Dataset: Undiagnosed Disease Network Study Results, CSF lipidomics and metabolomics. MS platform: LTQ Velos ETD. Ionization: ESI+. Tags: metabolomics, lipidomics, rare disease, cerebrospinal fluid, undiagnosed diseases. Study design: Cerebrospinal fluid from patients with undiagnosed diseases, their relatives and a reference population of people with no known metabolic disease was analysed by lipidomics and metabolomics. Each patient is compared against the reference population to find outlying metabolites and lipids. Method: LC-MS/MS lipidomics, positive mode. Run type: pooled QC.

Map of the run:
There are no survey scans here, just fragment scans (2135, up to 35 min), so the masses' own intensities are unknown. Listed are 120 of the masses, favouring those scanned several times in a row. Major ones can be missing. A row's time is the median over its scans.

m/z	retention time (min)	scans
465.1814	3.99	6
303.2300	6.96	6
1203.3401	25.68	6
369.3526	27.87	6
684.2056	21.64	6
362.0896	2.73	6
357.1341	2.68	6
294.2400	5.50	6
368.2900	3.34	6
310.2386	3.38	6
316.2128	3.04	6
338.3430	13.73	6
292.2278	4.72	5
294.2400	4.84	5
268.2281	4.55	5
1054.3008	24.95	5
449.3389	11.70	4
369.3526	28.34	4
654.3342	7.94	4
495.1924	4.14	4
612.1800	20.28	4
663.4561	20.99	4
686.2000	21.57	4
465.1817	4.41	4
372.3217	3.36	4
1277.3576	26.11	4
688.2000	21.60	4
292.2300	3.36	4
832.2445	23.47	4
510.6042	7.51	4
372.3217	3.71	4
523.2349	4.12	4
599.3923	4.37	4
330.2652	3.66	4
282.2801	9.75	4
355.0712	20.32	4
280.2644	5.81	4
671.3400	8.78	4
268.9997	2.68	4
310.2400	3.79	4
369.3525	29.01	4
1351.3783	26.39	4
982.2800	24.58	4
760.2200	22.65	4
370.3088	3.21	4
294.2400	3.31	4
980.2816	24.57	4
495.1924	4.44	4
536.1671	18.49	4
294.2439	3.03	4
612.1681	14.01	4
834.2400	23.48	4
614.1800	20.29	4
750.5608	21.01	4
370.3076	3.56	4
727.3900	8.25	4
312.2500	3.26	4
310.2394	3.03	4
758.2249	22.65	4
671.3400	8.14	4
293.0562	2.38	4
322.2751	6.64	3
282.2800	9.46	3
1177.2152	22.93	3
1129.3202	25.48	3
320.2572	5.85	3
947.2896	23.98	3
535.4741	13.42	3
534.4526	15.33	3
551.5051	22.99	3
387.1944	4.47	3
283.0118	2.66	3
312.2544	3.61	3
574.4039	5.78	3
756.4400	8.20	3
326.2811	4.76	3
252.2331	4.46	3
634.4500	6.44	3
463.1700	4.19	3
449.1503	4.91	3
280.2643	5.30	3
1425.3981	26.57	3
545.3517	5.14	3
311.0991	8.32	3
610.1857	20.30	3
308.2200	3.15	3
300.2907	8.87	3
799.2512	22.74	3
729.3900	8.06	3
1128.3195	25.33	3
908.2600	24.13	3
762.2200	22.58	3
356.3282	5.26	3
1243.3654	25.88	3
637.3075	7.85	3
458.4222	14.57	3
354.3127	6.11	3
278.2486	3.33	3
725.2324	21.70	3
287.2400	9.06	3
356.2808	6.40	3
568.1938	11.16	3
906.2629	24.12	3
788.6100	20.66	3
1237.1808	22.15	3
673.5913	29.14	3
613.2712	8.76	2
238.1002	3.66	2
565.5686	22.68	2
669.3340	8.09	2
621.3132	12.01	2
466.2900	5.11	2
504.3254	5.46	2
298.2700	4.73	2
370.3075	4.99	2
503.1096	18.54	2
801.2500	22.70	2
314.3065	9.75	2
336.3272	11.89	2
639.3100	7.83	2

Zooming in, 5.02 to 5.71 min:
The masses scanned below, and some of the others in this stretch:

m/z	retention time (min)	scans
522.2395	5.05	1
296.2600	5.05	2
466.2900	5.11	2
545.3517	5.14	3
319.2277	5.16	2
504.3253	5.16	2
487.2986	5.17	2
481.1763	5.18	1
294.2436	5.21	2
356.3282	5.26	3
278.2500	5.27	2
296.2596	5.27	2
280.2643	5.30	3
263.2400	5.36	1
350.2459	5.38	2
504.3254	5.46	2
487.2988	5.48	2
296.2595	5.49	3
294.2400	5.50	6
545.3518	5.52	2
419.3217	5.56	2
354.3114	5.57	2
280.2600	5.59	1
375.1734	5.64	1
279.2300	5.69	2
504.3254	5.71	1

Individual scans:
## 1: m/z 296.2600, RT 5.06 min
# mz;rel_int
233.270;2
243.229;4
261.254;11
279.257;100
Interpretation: Ion formula probably C18H34NO2+.

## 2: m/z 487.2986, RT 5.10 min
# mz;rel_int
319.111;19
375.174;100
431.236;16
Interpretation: Tentatively CC(C)(C)c1cc2c(c(C(C)(C)C)c1)OP(=O)(O)Oc1c(cc(C(C)(C)C)cc1C(C)(C)C)C2 (C29H43O4P, [M+H]+). Class: Organic phosphoric acids and derivatives.
Candidates for C29H43O4P [M+H]+, with the chance of each:
  CC(C)(C)c1cc2c(c(C(C)(C)C)c1)OP(=O)(O)Oc1c(cc(C(C)(C)C)cc1C(C)(C)C)C2, p=54%
  CC(C)(C)c1ccc2c(C(C)(C)C)c1Cc1c(C(C)(C)C)ccc(c1C(C)(C)C)OP(=O)(O)O2, p=4%
  COP1(=O)Oc2c(cc(C(C)(C)C)cc2C(C)(C)C)-c2cc(C(C)(C)C)cc(C(C)(C)C)c2O1, p=4%
  CC(C)(C)c1cc2c(c(C(C)(C)C)c1)Cc1c(cc(C(C)(C)C)cc1C(C)(C)C)OP(=O)(O)O2, p=4%
  something else, p=34%
Peak assignments:
  m/z 319.111 C17H20O4P+ (C12H24 lost)
  m/z 375.174 C21H28O4P+ (C8H16 lost)
  m/z 431.236 C25H36O4P+ (C4H8 lost)

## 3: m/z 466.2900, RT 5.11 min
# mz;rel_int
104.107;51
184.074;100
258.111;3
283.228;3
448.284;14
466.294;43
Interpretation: C22H45NO7P+; most likely C22H44NO7P as [M+H]+. No structure assigned. Class: Glycerophospholipids.
Peak assignments:
  m/z 104.107 C5H14NO+
  m/z 184.074 C5H15NO4P+
  m/z 448.284 C22H43NO6P+ (H2O lost)
  m/z 466.294 C22H45NO7P+ (precursor)

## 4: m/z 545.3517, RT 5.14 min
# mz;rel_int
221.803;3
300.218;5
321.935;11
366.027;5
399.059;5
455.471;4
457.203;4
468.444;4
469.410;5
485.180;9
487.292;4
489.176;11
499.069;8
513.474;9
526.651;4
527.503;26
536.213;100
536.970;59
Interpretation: Ion formula probably C31H50N2O4P+. Another ion of the same compound would help confirm this. Much of the strong signal is not assigned to this ion.

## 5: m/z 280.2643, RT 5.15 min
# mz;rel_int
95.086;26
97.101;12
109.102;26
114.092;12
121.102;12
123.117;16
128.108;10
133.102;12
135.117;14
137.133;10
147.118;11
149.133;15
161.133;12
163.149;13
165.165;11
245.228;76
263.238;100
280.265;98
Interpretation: Tentatively the lipid FA 18:2 amide (C18H33NO, [M+H]+).
Peak assignments:
  m/z 95.086 C7H11+ (C11H23NO lost)
  m/z 97.101 C7H13+ (C11H21NO lost)
  m/z 109.102 C8H13+ (C10H21NO lost)
  m/z 114.092 C6H12NO+ (C12H22 lost)
  m/z 121.102 C9H13+ (C9H21NO lost)
  m/z 123.117 C9H15+ (C9H19NO lost)
  m/z 128.108 C7H14NO+ (C11H20 lost)
  m/z 133.102 C10H13+
  m/z 135.117 C10H15+ (C8H19NO lost)
  m/z 137.133 C10H17+ (C8H17NO lost)
  m/z 147.118 C11H15+
  m/z 149.133 C11H17+ (C7H17NO lost)
  m/z 163.149 C12H19+ (C6H15NO lost)
  m/z 165.165 C12H21+ (C6H13NO lost)
  m/z 245.228 C18H29+ (H2O + NH3 lost)
  m/z 263.238 C18H31O+ (NH3 lost)
  m/z 280.265 C18H34NO+ (precursor)

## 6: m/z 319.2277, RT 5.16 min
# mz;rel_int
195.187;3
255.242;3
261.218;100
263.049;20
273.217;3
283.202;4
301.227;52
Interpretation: Composition C20H31O3+; not identified further. A better scan would help confirm this. Much of the strong signal is not assigned to this ion.

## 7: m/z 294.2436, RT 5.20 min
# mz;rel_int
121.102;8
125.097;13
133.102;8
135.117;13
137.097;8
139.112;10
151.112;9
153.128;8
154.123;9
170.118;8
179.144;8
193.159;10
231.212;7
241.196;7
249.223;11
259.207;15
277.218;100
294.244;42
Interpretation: Composition C18H32NO2+; not identified further.
Peak assignments:
  m/z 121.102 C9H13+ (C9H19NO2 lost)
  m/z 125.097 C8H13O+ (C10H19NO lost)
  m/z 133.102 C10H13+ (C8H19NO2 lost)
  m/z 135.117 C10H15+ (C8H17NO2 lost)
  m/z 137.097 C9H13O+ (C9H19NO lost)
  m/z 139.112 C9H15O+ (C9H17NO lost)
  m/z 151.112 C10H15O+ (C8H17NO lost)
  m/z 153.128 C10H17O+ (C8H15NO lost)
  m/z 154.123 C9H16NO+ (C9H16O lost)
  m/z 170.118 C9H16NO2+ (C9H16 lost)
  m/z 179.144 C12H19O+ (C6H13NO lost)
  m/z 193.159 C13H21O+ (C5H11NO lost)
  m/z 231.212 C17H27+ (CH5NO2 lost)
  m/z 241.196 C18H25+ (2 H2O + NH3 lost)
  m/z 249.223 C17H29O+ (CH3NO lost)
  m/z 259.207 C18H27O+ (H2O + NH3 lost)
  m/z 277.218 C18H29O2+ (NH3 lost)
  m/z 294.244 C18H32NO2+ (precursor)

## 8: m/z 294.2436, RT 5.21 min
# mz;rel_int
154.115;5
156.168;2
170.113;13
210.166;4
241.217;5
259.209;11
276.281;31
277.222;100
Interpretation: Ion formula probably C18H32NO2+. Much of the strong signal is not assigned to this ion.

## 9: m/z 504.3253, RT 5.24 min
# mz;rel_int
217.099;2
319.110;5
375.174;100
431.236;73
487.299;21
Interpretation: Appears at about the same time as scan 2, and together they fit one molecule, C29H43O4P, as [M+H]+ there and [M+NH4]+ here. The ion is then C29H47NO4P+.
Candidates for C29H43O4P [M+NH4]+, with the chance of each:
  CC(C)(C)c1cc2c(c(C(C)(C)C)c1)OP(=O)(O)Oc1c(cc(C(C)(C)C)cc1C(C)(C)C)C2, p=47%
  something else, p=53%
Peak assignments:
  m/z 319.110 C17H20O4P+ (C12H27N lost)
  m/z 375.174 C21H28O4P+ (C8H19N lost)
  m/z 431.236 C25H36O4P+ (C4H11N lost)
  m/z 487.299 C29H44O4P+ (NH3 lost)

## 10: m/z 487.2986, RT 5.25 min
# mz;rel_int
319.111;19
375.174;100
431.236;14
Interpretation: Tentatively CC(C)(C)c1cc2c(c(C(C)(C)C)c1)OP(=O)(O)Oc1c(cc(C(C)(C)C)cc1C(C)(C)C)C2 (C29H43O4P, [M+H]+). Class: Organic phosphoric acids and derivatives.
Candidates for C29H43O4P [M+H]+, with the chance of each:
  CC(C)(C)c1cc2c(c(C(C)(C)C)c1)OP(=O)(O)Oc1c(cc(C(C)(C)C)cc1C(C)(C)C)C2, p=54%
  CC(C)(C)c1ccc2c(C(C)(C)C)c1Cc1c(C(C)(C)C)ccc(c1C(C)(C)C)OP(=O)(O)O2, p=4%
  COP1(=O)Oc2c(cc(C(C)(C)C)cc2C(C)(C)C)-c2cc(C(C)(C)C)cc(C(C)(C)C)c2O1, p=4%
  CC(C)(C)c1cc2c(c(C(C)(C)C)c1)Cc1c(cc(C(C)(C)C)cc1C(C)(C)C)OP(=O)(O)O2, p=4%
  something else, p=34%
Peak assignments:
  m/z 319.111 C17H20O4P+ (C12H24 lost)
  m/z 375.174 C21H28O4P+ (C8H16 lost)
  m/z 431.236 C25H36O4P+ (C4H8 lost)

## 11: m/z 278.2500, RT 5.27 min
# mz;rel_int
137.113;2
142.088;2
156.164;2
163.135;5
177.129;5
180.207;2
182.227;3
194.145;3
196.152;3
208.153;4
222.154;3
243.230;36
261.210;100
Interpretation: Composition C18H32NO+; not identified further. A better scan would help confirm this.

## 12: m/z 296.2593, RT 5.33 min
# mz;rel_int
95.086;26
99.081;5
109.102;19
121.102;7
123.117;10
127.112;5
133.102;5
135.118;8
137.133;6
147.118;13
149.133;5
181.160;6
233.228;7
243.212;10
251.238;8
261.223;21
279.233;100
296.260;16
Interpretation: Composition C18H34NO2+; not identified further.
Peak assignments:
  m/z 95.086 C7H11+
  m/z 99.081 C6H11O+ (C12H23NO lost)
  m/z 109.102 C8H13+ (C10H21NO2 lost)
  m/z 121.102 C9H13+ (C9H21NO2 lost)
  m/z 123.117 C9H15+ (C9H19NO2 lost)
  m/z 127.112 C8H15O+ (C10H19NO lost)
  m/z 133.102 C10H13+
  m/z 135.118 C10H15+ (C8H19NO2 lost)
  m/z 137.133 C10H17+ (C8H17NO2 lost)
  m/z 147.118 C11H15+
  m/z 149.133 C11H17+ (C7H17NO2 lost)
  m/z 181.160 C12H21O+ (C6H13NO lost)
  m/z 233.228 C17H29+ (CH5NO2 lost)
  m/z 243.212 C18H27+ (2 H2O + NH3 lost)
  m/z 251.238 C17H31O+ (CH3NO lost)
  m/z 261.223 C18H29O+ (H2O + NH3 lost)
  m/z 279.233 C18H31O2+ (NH3 lost)
  m/z 296.260 C18H34NO2+ (precursor)

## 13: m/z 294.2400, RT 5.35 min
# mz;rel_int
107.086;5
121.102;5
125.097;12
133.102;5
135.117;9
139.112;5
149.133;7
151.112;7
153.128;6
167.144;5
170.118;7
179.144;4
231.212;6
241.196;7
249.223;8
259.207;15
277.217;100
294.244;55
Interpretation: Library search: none. Formula: undetermined.

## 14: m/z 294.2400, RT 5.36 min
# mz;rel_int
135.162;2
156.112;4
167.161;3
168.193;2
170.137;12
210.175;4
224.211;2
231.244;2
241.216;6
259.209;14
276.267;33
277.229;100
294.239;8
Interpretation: Ion formula probably C16H33NNaO2+. Another ion of the same compound would help confirm this. Much of the strong signal is not assigned to this ion.

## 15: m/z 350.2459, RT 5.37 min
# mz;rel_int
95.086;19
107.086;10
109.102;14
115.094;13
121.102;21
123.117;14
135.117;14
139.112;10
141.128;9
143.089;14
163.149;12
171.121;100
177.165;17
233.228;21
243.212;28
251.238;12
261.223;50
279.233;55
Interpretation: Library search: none. Formula: undetermined. Small ions: 163.149 C12H19+, 135.117 C10H15+, 123.117 C9H15+, 121.102 C9H13+, 109.102 C8H13+, 107.086 C8H11+, 95.086 C7H11+.

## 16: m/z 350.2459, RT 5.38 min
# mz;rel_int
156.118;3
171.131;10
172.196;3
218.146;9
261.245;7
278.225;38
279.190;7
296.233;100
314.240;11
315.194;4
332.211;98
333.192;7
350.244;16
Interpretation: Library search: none. Candidate ion formulas, none certain: C17H37NO4P+, score 0.15.

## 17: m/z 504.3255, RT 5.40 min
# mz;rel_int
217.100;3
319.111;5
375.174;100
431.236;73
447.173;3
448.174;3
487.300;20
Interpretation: Ion formula probably C29H47NO4P+.
Candidates for C29H43O4P [M+NH4]+, with the chance of each:
  CC(C)(C)c1cc2c(c(C(C)(C)C)c1)OP(=O)(O)Oc1c(cc(C(C)(C)C)cc1C(C)(C)C)C2, p=47%
  something else, p=53%
Peak assignments:
  m/z 319.111 C17H20O4P+ (C12H27N lost)
  m/z 375.174 C21H28O4P+ (C8H19N lost)
  m/z 431.236 C25H36O4P+ (C4H11N lost)
  m/z 487.300 C29H44O4P+ (NH3 lost)

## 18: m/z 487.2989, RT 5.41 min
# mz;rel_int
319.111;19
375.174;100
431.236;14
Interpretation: Tentatively CC(C)(C)c1cc2c(c(C(C)(C)C)c1)OP(=O)(O)Oc1c(cc(C(C)(C)C)cc1C(C)(C)C)C2 (C29H43O4P, [M+H]+). Class: Organic phosphoric acids and derivatives.
Candidates for C29H43O4P [M+H]+, with the chance of each:
  CC(C)(C)c1cc2c(c(C(C)(C)C)c1)OP(=O)(O)Oc1c(cc(C(C)(C)C)cc1C(C)(C)C)C2, p=54%
  CC(C)(C)c1ccc2c(C(C)(C)C)c1Cc1c(C(C)(C)C)ccc(c1C(C)(C)C)OP(=O)(O)O2, p=4%
  COP1(=O)Oc2c(cc(C(C)(C)C)cc2C(C)(C)C)-c2cc(C(C)(C)C)cc(C(C)(C)C)c2O1, p=4%
  CC(C)(C)c1cc2c(c(C(C)(C)C)c1)Cc1c(cc(C(C)(C)C)cc1C(C)(C)C)OP(=O)(O)O2, p=4%
  something else, p=34%
Peak assignments:
  m/z 319.111 C17H20O4P+ (C12H24 lost)
  m/z 375.174 C21H28O4P+ (C8H16 lost)
  m/z 431.236 C25H36O4P+ (C4H8 lost)

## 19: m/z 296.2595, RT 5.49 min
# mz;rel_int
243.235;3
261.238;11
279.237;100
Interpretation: Composition C18H34NO2+; not identified further. A better scan would help confirm this.

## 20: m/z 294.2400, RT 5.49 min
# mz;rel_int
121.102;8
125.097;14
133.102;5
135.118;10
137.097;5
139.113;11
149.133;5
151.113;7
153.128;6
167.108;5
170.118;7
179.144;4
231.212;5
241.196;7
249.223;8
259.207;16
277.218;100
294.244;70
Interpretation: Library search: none. Formula: undetermined.

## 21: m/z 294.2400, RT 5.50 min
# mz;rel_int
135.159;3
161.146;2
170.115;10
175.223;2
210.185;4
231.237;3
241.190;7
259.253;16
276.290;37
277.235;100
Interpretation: Composition C16H33NNaO2+; not identified further. Another ion of the same compound would help confirm this.

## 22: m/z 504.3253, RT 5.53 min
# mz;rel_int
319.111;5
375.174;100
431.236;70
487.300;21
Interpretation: Comes out with scan 18, and together they fit one molecule, C29H43O4P, as [M+H]+ there and [M+NH4]+ here. So this ion is probably C29H47NO4P+.
Candidates for C29H43O4P [M+NH4]+, with the chance of each:
  CC(C)(C)c1cc2c(c(C(C)(C)C)c1)OP(=O)(O)Oc1c(cc(C(C)(C)C)cc1C(C)(C)C)C2, p=47%
  something else, p=53%
Peak assignments:
  m/z 319.111 C17H20O4P+ (C12H27N lost)
  m/z 375.174 C21H28O4P+ (C8H19N lost)
  m/z 431.236 C25H36O4P+ (C4H11N lost)
  m/z 487.300 C29H44O4P+ (NH3 lost)

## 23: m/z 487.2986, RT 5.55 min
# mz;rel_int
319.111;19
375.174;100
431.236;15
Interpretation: Tentatively CC(C)(C)c1cc2c(c(C(C)(C)C)c1)OP(=O)(O)Oc1c(cc(C(C)(C)C)cc1C(C)(C)C)C2 (C29H43O4P, [M+H]+). Class: Organic phosphoric acids and derivatives.
Candidates for C29H43O4P [M+H]+, with the chance of each:
  CC(C)(C)c1cc2c(c(C(C)(C)C)c1)OP(=O)(O)Oc1c(cc(C(C)(C)C)cc1C(C)(C)C)C2, p=54%
  CC(C)(C)c1ccc2c(C(C)(C)C)c1Cc1c(C(C)(C)C)ccc(c1C(C)(C)C)OP(=O)(O)O2, p=4%
  COP1(=O)Oc2c(cc(C(C)(C)C)cc2C(C)(C)C)-c2cc(C(C)(C)C)cc(C(C)(C)C)c2O1, p=4%
  CC(C)(C)c1cc2c(c(C(C)(C)C)c1)Cc1c(cc(C(C)(C)C)cc1C(C)(C)C)OP(=O)(O)O2, p=4%
  something else, p=34%
Peak assignments:
  m/z 319.111 C17H20O4P+ (C12H24 lost)
  m/z 375.174 C21H28O4P+ (C8H16 lost)
  m/z 431.236 C25H36O4P+ (C4H8 lost)

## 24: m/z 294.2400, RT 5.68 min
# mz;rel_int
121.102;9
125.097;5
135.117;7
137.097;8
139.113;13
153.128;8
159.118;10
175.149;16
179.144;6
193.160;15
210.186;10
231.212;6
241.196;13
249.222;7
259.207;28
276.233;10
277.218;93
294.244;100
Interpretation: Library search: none. Formula: undetermined.

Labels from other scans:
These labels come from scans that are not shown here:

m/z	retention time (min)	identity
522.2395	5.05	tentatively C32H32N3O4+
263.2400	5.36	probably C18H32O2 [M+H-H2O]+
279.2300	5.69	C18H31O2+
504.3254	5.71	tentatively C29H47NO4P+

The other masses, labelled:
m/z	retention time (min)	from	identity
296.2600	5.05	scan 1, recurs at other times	tentatively C18H34NO2+ (perhaps background, or a peak's tail)
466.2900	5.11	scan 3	probably C22H44NO7P [M+H]+
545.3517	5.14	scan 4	tentatively C31H50N2O4P+ (the spectrum may be mixed)
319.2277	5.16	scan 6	probably C20H31O3+ (the spectrum may be mixed)
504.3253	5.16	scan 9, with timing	probably [M+NH4]+ of the molecule that gives 487.2986 (C29H43O4P), usually a lab contaminant
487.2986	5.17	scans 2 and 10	tentatively CC(C)(C)c1cc2c(c(C(C)(C)C)c1)OP(=O)(O)Oc1c(cc(C(C)(C)C)cc1C(C)(C)C)C2, C29H43O4P [M+H]+, usually a lab contaminant
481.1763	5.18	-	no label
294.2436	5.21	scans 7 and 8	C18H32NO2+
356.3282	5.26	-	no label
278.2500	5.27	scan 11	probably C18H32NO+
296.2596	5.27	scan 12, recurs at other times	C18H34NO2+ (perhaps background, or a peak's tail)
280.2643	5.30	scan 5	tentatively FA 18:2 amide, C18H33NO [M+H]+
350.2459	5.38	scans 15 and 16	no label
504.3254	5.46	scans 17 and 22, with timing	probably [M+NH4]+ of the molecule that gives 487.2988 (C29H43O4P), usually a lab contaminant
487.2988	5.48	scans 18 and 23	tentatively CC(C)(C)c1cc2c(c(C(C)(C)C)c1)OP(=O)(O)Oc1c(cc(C(C)(C)C)cc1C(C)(C)C)C2, C29H43O4P [M+H]+, usually a lab contaminant
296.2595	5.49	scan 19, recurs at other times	probably C18H34NO2+ (perhaps background, or a peak's tail)
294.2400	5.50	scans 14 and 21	tentatively C16H33NNaO2+ (the spectrum may be mixed)
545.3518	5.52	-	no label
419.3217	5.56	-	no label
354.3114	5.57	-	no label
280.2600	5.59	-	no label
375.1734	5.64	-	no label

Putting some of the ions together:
- At 5.17 min, 2 masses probably come from one molecule, tentatively CC(C)(C)c1cc2c(c(C(C)(C)C)c1)OP(=O)(O)Oc1c(cc(C(C)(C)C)cc1C(C)(C)C)C2 (C29H43O4P), usually a lab contaminant: 487.2986 [M+H]+ and 504.3253 [M+NH4]+.
- At 5.48 min, 2 masses probably come from one molecule, tentatively CC(C)(C)c1cc2c(c(C(C)(C)C)c1)OP(=O)(O)Oc1c(cc(C(C)(C)C)cc1C(C)(C)C)C2 (C29H43O4P), usually a lab contaminant: 487.2988 [M+H]+ and 504.3254 [M+NH4]+.